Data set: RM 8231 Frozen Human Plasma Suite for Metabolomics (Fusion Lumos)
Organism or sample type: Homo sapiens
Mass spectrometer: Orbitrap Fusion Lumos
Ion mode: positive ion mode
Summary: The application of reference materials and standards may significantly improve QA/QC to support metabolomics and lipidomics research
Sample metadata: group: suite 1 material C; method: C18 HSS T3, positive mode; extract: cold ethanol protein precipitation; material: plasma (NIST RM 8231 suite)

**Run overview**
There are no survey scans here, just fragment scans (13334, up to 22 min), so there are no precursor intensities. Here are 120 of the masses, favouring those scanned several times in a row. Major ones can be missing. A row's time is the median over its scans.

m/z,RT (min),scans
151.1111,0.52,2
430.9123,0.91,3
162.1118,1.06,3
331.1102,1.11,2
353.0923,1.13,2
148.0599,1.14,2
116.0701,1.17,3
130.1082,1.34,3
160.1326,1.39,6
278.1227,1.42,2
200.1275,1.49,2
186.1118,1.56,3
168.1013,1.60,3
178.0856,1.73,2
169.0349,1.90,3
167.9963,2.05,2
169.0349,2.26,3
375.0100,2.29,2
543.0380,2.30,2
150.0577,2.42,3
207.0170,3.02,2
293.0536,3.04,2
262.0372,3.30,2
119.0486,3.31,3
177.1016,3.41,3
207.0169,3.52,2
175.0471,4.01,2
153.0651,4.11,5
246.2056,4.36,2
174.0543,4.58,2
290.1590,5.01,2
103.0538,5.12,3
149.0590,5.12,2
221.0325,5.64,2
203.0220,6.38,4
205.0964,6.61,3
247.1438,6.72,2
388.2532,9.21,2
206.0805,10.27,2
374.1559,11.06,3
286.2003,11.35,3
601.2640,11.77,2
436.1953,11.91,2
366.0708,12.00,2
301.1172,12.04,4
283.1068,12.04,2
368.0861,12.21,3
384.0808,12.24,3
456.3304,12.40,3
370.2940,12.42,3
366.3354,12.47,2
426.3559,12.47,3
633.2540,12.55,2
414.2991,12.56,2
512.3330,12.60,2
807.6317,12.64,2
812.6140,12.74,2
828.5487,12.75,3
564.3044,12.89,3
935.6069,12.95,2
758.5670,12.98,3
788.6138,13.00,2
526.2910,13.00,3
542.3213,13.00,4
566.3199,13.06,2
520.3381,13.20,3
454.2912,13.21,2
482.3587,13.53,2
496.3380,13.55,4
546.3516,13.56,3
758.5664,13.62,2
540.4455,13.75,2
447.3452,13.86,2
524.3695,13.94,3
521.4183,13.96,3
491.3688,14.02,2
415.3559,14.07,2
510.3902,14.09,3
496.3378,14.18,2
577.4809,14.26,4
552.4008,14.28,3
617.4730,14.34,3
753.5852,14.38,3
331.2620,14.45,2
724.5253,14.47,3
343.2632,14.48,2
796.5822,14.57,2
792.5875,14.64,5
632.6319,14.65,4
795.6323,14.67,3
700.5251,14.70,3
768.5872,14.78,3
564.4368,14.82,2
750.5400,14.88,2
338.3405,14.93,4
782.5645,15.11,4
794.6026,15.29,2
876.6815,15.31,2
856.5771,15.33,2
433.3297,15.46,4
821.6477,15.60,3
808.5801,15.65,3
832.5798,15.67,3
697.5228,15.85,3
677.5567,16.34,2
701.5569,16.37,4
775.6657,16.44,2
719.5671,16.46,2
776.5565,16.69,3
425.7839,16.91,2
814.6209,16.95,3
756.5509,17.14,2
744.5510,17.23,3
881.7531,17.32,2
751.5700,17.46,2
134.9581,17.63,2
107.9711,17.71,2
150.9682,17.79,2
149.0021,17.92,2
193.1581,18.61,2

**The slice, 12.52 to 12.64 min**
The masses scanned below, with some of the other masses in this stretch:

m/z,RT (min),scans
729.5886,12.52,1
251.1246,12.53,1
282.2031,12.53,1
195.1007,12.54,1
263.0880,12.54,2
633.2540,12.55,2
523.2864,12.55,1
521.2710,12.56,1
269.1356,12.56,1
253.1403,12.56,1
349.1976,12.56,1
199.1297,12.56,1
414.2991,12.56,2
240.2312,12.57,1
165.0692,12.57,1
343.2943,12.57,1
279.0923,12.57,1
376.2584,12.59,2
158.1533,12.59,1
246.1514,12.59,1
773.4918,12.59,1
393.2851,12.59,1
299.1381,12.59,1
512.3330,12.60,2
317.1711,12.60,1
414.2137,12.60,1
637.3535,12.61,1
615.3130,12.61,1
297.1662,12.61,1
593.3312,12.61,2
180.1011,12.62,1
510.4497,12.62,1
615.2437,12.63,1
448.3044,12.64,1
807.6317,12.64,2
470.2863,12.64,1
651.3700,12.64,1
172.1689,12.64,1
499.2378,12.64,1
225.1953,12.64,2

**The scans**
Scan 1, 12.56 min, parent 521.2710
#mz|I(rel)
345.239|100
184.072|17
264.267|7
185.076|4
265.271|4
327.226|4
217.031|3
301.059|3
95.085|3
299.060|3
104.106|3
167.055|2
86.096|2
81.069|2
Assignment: Likely formula C26H42O9 ([M+Na]+, ion C26H42NaO9+).

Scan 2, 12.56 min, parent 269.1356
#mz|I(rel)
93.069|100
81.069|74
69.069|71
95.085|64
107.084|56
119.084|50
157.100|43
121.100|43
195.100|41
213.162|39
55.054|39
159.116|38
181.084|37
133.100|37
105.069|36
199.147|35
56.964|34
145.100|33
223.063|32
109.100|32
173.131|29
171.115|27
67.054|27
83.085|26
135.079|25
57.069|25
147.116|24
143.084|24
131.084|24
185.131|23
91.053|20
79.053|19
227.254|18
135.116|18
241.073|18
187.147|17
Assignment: Ion formula probably C12H22NaO5+. This spectrum alone may not be enough to confirm it.
Peak assignments: 55.054 C4H7+; 57.069 C4H9+; 67.054 C5H7+; 69.069 C5H9+; 79.053 C6H7+; 81.069 C6H9+; 83.085 C6H11+; 91.053 C7H7+; 93.069 C7H9+; 95.085 C7H11+; 105.069 C8H9+; 107.084 C8H11+; 109.100 C8H13+; 119.084 C9H11+; 121.100 C9H13+; 131.084 C10H11+; 133.100 C10H13+; 135.079 C9H11O+; 135.116 C10H15+; 143.084 C11H11+; 145.100 C11H13+; 147.116 C11H15+; 181.084 C10H13O3+; 195.100 C11H15O3+

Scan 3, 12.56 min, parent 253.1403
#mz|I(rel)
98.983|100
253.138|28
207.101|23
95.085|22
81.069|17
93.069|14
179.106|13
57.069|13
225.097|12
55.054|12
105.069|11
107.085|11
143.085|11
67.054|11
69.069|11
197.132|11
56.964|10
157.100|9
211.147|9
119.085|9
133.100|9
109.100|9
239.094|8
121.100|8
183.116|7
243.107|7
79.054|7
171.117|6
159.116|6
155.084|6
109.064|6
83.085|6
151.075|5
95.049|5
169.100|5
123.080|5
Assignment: Ion formula probably C12H22NaO4+. This spectrum alone may not be enough to confirm it.
Peak assignments: 55.054 C4H7+; 57.069 C4H9+; 67.054 C5H7+; 69.069 C5H9+; 79.054 C6H7+; 81.069 C6H9+; 83.085 C6H11+; 93.069 C7H9+; 95.049 C6H7O+; 95.085 C7H11+; 105.069 C8H9+; 107.085 C8H11+; 109.064 C7H9O+; 109.100 C8H13+; 119.085 C9H11+; 121.100 C9H13+; 123.080 C8H11O+; 133.100 C10H13+; 143.085 C11H11+; 151.075 C9H11O2+; 157.100 C12H13+; 159.116 C12H15+; 179.106 C11H15O2+; 253.138 C12H22NaO4+ (precursor)

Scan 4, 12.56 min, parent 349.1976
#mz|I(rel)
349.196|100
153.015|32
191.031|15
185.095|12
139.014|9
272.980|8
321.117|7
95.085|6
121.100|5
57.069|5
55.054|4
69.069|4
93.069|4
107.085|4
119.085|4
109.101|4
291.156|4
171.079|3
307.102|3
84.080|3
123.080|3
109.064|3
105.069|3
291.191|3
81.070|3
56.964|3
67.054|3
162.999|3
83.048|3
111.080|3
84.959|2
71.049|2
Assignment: Ion formula probably C18H30NaO5+.
Peak assignments: 55.054 C4H7+; 57.069 C4H9+; 67.054 C5H7+; 69.069 C5H9+; 71.049 C4H7O+; 81.070 C6H9+; 83.048 C5H7O+; 93.069 C7H9+; 95.085 C7H11+; 105.069 C8H9+; 107.085 C8H11+; 109.064 C7H9O+; 109.101 C8H13+; 111.080 C7H11O+; 119.085 C9H11+; 121.100 C9H13+; 123.080 C8H11O+; 153.015 C5H6NaO4+; 162.999 C6H4NaO4+; 171.079 C12H11O+; 185.095 C13H13O+; 291.191 C16H28NaO3+; 349.196 C18H30NaO5+ (precursor)

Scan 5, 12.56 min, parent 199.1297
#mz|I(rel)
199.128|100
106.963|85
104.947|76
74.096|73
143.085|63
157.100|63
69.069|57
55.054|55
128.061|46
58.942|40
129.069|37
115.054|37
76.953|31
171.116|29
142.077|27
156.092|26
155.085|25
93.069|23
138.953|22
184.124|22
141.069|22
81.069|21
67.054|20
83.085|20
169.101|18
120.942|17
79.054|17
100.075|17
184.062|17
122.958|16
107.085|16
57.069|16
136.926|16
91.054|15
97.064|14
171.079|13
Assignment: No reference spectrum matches. Formula: undetermined. Low-mass fragments fit 74.096 C4H12N+, 57.069 C4H9+.

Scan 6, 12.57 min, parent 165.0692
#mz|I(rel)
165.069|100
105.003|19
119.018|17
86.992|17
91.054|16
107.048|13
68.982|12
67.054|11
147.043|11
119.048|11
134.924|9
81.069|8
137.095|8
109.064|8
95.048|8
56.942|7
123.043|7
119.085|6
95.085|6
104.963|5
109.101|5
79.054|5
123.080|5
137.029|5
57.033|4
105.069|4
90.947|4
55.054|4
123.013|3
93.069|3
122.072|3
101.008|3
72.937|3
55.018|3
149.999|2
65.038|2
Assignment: Ion formula probably C13H9+. This scan alone may not settle the call.

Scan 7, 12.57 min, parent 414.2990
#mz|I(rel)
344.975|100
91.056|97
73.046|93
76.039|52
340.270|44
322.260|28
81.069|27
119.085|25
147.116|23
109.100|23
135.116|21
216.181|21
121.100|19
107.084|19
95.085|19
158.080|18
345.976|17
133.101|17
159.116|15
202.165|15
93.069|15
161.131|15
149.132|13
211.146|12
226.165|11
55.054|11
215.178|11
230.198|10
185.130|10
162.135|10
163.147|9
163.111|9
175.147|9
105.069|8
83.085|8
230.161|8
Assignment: The ion is C26H40NO3+. Some main peaks are unassigned, so the spectrum may be mixed.

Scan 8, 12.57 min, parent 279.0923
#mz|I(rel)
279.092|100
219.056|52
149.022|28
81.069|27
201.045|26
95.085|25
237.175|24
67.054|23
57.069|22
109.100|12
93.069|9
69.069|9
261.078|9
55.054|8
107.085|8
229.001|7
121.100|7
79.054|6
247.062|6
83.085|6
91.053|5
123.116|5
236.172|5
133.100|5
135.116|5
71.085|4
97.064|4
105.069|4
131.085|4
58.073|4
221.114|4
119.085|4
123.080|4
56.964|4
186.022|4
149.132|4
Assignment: Ion formula probably C18H16OP+.

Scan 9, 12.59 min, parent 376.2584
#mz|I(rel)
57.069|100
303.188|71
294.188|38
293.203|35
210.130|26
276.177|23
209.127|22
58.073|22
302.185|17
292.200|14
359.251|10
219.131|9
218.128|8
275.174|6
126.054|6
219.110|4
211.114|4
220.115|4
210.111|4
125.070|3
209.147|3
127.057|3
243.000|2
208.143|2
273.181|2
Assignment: [M+H]+ of C21H33N3O3; best candidate, uncertain: CC(C)(C)C(=O)Nc1cc(NC(=O)C(C)(C)C)cc(NC(=O)C(C)(C)C)c1.

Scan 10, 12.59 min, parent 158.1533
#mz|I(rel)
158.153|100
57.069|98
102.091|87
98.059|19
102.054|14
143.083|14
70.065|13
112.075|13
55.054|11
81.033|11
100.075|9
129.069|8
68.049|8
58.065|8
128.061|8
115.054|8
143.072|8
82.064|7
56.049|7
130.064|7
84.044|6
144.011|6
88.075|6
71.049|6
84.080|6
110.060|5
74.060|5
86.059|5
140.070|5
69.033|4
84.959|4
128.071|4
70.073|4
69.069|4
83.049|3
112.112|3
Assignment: Likely formula C9H19NO ([M+H]+, ion C9H20NO+).
Peak assignments: 55.054 C4H7+; 56.049 C3H6N+; 57.069 C4H9+; 58.065 C3H8N+; 68.049 C4H6N+; 70.065 C4H8N+; 71.049 C4H7O+; 74.060 C3H8NO+; 82.064 C5H8N+; 84.080 C5H10N+; 86.059 C4H8NO+; 88.075 C4H10NO+; 100.075 C5H10NO+; 102.091 C5H12NO+; 158.153 C9H20NO+ (precursor)

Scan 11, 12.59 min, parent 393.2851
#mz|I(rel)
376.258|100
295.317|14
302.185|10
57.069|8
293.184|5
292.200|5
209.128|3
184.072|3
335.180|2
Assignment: Appears at about the same time as scan 9, and together they fit one molecule, C21H33N3O3, as [M+H]+ there and [M+NH4]+ here. [M+NH4]+ of C21H33N3O3; best candidate, uncertain: CC(C)(C)C(=O)Nc1cc(NC(=O)C(C)(C)C)cc(NC(=O)C(C)(C)C)c1. Class: Benzene and substituted derivatives.
Peak assignments: 57.069 C4H9+; 292.200 C16H26N3O2+; 293.184 C16H25N2O3+; 376.258 C21H34N3O3+
Structure candidates for C21H33N3O3 [M+NH4]+, most likely first: CC(C)(C)C(=O)Nc1cc(NC(=O)C(C)(C)C)cc(NC(=O)C(C)(C)C)c1: 57%; none of these: 43%

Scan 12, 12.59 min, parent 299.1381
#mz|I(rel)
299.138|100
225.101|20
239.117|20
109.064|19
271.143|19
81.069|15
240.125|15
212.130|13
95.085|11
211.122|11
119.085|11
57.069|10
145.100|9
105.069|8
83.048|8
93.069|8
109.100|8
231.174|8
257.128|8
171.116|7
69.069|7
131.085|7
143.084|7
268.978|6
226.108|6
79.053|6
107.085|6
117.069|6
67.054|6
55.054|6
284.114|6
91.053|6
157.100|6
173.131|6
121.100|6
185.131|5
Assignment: Likely formula C17H18N2O3 ([M+H]+, ion C17H19N2O3+). This scan alone may not settle the call.
Peak assignments: 55.054 C4H7+; 57.069 C4H9+; 67.054 C5H7+; 69.069 C5H9+; 79.053 C6H7+; 81.069 C6H9+; 83.048 C5H7O+; 91.053 C7H7+; 93.069 C7H9+; 95.085 C7H11+; 105.069 C8H9+; 107.085 C8H11+; 109.064 C7H9O+; 109.100 C8H13+; 117.069 C9H9+; 119.085 C9H11+; 121.100 C9H13+; 131.085 C10H11+; 143.084 C11H11+; 145.100 C11H13+; 157.100 C12H13+; 171.116 C13H15+; 173.131 C13H17+; 185.131 C14H17+; 211.122 C14H15N2+; 212.130 C14H16N2+•; 225.101 C14H13N2O+; 226.108 C14H14N2O+•; 239.117 C15H15N2O+; 240.125 C15H16N2O+•; 271.143 C16H19N2O2+; 284.114 C16H16N2O3+•; 299.138 C17H19N2O3+ (precursor)

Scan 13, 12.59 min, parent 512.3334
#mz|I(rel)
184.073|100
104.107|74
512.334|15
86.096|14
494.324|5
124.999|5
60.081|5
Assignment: A weak lead: LPC 16:0;O, C24H50NO8P, [M+H]+.
Peak assignments: 60.081 C3H10N+; 86.096 C5H12N+; 104.107 C5H14NO+; 124.999 C2H6O4P+; 184.073 C5H15NO4P+; 512.334 C24H51NO8P+ (precursor)

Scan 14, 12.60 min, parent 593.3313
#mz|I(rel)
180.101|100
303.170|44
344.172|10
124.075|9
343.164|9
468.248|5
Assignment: [M+H]+ of C33H44N4O6, probably Urobilinogen, CCC1=C(C)C(Cc2[nH]c(Cc3[nH]c(CC4NC(=O)C(C)=C4CC)c(C)c3CCC(=O)O)c(CCC(=O)O)c2C)NC1=O. Class: Tetrapyrroles and derivatives.
Peak assignments: 124.075 C7H10NO+; 180.101 C10H14NO2+; 344.172 C19H24N2O4+•
Structure candidates for C33H44N4O6 [M+H]+, most likely first: Urobilinogen, CCC1=C(C)C(Cc2[nH]c(Cc3[nH]c(CC4NC(=O)C(C)=C4CC)c(C)c3CCC(=O)O)c(CCC(=O)O)c2C)NC1=O: 70%; CCC1=C(C)C(Cc2[nH]c(Cc3[nH]c(CC4NC(=O)C(CC)=C4C)c(C)c3CCC(=O)O)c(CCC(=O)O)c2C)NC1=O: 6%; none of these: 24%

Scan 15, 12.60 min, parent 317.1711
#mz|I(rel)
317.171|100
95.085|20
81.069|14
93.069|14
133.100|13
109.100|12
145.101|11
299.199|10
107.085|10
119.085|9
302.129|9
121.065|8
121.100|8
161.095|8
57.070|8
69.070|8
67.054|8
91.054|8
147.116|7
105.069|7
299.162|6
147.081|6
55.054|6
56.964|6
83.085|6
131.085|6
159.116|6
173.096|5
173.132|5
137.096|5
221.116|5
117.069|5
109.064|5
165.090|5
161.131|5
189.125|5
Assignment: Likely formula C17H26O4 ([M+Na]+, ion C17H26NaO4+).
Peak assignments: 55.054 C4H7+; 57.070 C4H9+; 67.054 C5H7+; 69.070 C5H9+; 81.069 C6H9+; 83.085 C6H11+; 91.054 C7H7+; 93.069 C7H9+; 95.085 C7H11+; 105.069 C8H9+; 107.085 C8H11+; 109.064 C7H9O+; 109.100 C8H13+; 117.069 C9H9+; 119.085 C9H11+; 121.065 C8H9O+; 121.100 C9H13+; 131.085 C10H11+; 133.100 C10H13+; 137.096 C9H13O+; 145.101 C11H13+; 147.116 C11H15+; 159.116 C12H15+; 161.095 C11H13O+; 161.131 C12H17+; 165.090 C10H13O2+; 173.132 C13H17+; 221.116 C13H17O3+; 317.171 C17H26NaO4+ (precursor)

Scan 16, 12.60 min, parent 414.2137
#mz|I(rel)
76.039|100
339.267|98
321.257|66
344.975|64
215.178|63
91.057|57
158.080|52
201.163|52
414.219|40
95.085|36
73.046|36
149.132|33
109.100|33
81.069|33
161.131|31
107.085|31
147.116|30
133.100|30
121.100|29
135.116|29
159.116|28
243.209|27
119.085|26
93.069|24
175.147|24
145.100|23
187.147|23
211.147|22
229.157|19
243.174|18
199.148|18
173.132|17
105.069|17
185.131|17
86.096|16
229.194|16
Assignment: Comes out with scan 9, and together they fit one molecule, C21H33N3O3, as [M+H]+ there and [M+K]+ here. The ion is then C21H33KN3O3+.
Peak assignments: 76.039 C2H6NO2+; 81.069 C6H9+; 86.096 C5H12N+; 93.069 C7H9+; 95.085 C7H11+; 105.069 C8H9+; 107.085 C8H11+; 109.100 C8H13+; 119.085 C9H11+; 121.100 C9H13+; 133.100 C10H13+; 135.116 C10H15+; 145.100 C11H13+; 147.116 C11H15+; 149.132 C11H17+; 158.080 C7H12NO3+; 159.116 C12H15+; 161.131 C12H17+; 173.132 C13H17+; 175.147 C13H19+; 185.131 C14H17+; 187.147 C14H19+; 199.148 C15H19+; 201.163 C15H21+; 211.147 C16H19+; 215.178 C16H23+; 229.157 C16H21O+; 229.194 C17H25+; 243.174 C17H23O+; 243.209 C18H27+

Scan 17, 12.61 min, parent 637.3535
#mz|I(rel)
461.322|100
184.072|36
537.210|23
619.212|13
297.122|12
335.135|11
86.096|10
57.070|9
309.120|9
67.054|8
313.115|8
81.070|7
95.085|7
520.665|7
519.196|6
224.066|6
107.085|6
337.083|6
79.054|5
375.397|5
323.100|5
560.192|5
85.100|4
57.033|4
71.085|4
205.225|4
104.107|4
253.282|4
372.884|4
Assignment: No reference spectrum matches. Formula: undetermined. Low-mass fragments fit 107.085 C8H11+, 95.085 C7H11+, 86.096 C5H12N+, 81.070 C6H9+, 79.054 C6H7+, 67.054 C5H7+, 57.070 C4H9+.

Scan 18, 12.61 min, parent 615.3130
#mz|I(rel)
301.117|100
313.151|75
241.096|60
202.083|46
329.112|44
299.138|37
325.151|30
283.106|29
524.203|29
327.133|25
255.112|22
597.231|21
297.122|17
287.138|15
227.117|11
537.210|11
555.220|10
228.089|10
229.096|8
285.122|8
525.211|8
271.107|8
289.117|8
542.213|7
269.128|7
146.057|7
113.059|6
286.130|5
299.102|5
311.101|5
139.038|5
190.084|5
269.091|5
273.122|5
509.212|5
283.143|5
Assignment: Comes out with scan 14, and together they fit one molecule, C33H44N4O6, as [M+H]+ there and [M+Na]+ here. The ion is then C33H44N4NaO6+.
Peak assignments: 113.059 C6H9O2+; 139.038 C7H7O3+; 146.057 C7H9NNaO+; 190.084 C11H12NO2+; 202.083 C10H13NNaO2+; 227.117 C14H15N2O+; 229.096 C13H13N2O2+; 241.096 C14H13N2O2+; 273.122 C15H17N2O3+; 283.143 C17H19N2O2+; 286.130 C17H17N3Na+; 299.102 C19H16NaO2+; 311.101 C17H15N2O4+; 313.151 C16H22N2NaO3+; 325.151 C17H22N2NaO3+
Structure candidates for C33H44N4O6 [M+Na]+, most likely first: Urobilinogen, CCC1=C(C)C(Cc2[nH]c(Cc3[nH]c(CC4NC(=O)C(C)=C4CC)c(C)c3CCC(=O)O)c(CCC(=O)O)c2C)NC1=O: 29%; none of these: 71%

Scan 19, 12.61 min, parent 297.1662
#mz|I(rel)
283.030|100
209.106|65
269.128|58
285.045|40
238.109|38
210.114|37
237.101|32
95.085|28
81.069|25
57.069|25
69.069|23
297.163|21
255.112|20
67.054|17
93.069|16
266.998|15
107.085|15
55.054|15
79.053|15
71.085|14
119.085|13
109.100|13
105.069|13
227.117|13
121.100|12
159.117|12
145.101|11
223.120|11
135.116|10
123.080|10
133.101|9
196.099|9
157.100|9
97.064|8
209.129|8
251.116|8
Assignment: Ion formula probably C14H26NaO5+. This spectrum alone may not be enough to confirm it.

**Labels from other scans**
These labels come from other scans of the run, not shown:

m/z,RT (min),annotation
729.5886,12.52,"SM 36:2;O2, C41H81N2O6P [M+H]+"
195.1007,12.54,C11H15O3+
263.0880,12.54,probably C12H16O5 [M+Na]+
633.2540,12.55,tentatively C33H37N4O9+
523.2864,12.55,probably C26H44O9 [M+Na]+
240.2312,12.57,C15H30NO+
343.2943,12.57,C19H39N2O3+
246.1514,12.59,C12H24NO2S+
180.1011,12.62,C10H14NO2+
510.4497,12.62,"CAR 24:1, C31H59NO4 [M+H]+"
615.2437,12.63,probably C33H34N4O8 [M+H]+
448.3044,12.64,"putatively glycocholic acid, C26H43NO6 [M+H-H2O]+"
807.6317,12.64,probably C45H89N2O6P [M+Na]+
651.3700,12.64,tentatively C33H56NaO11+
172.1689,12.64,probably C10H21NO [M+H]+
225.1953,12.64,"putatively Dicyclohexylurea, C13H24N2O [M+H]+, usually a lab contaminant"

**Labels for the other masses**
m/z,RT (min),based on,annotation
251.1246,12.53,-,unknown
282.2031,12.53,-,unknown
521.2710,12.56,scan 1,probably C26H42O9 [M+Na]+
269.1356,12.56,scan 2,tentatively C12H22NaO5+
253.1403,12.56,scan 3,tentatively C12H22NaO4+
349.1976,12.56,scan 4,tentatively C18H30NaO5+
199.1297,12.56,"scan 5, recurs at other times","unknown (perhaps background, or a peak's tail)"
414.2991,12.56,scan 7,probably C26H40NO3+ (the spectrum may be mixed)
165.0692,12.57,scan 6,tentatively C13H9+
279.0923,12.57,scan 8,tentatively C18H16OP+
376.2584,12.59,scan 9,"tentatively CC(C)(C)C(=O)Nc1cc(NC(=O)C(C)(C)C)cc(NC(=O)C(C)(C)C)c1, C21H33N3O3 [M+H]+, usually a lab contaminant"
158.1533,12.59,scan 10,probably C9H19NO [M+H]+
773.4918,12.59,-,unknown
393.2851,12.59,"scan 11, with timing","probably [M+NH4]+ of the molecule that gives 376.2584 (C21H33N3O3), usually a lab contaminant"
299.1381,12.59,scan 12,probably C17H18N2O3 [M+H]+
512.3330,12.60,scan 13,"tentatively LPC 16:0;O, C24H50NO8P [M+H]+"
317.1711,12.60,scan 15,probably C17H26O4 [M+Na]+
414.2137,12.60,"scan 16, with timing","probably [M+K]+ of the molecule that gives 376.2584 (C21H33N3O3), usually a lab contaminant"
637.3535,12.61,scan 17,unknown
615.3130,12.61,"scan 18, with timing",probably [M+Na]+ of the molecule that gives 593.3312 (likely Urobilinogen)
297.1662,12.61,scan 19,tentatively C14H26NaO5+
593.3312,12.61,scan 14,"likely Urobilinogen, C33H44N4O6 [M+H]+"
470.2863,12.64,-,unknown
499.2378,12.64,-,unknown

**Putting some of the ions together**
- At 12.59 min, 3 masses probably come from one molecule, tentatively CC(C)(C)C(=O)Nc1cc(NC(=O)C(C)(C)C)cc(NC(=O)C(C)(C)C)c1 (C21H33N3O3), usually a lab contaminant: 376.2584 [M+H]+, 393.2851 [M+NH4]+ and 414.2137 [M+K]+.
- At 12.61 min, 2 masses probably come from one molecule, likely Urobilinogen (C33H44N4O6): 593.3312 [M+H]+ and 615.3130 [M+Na]+.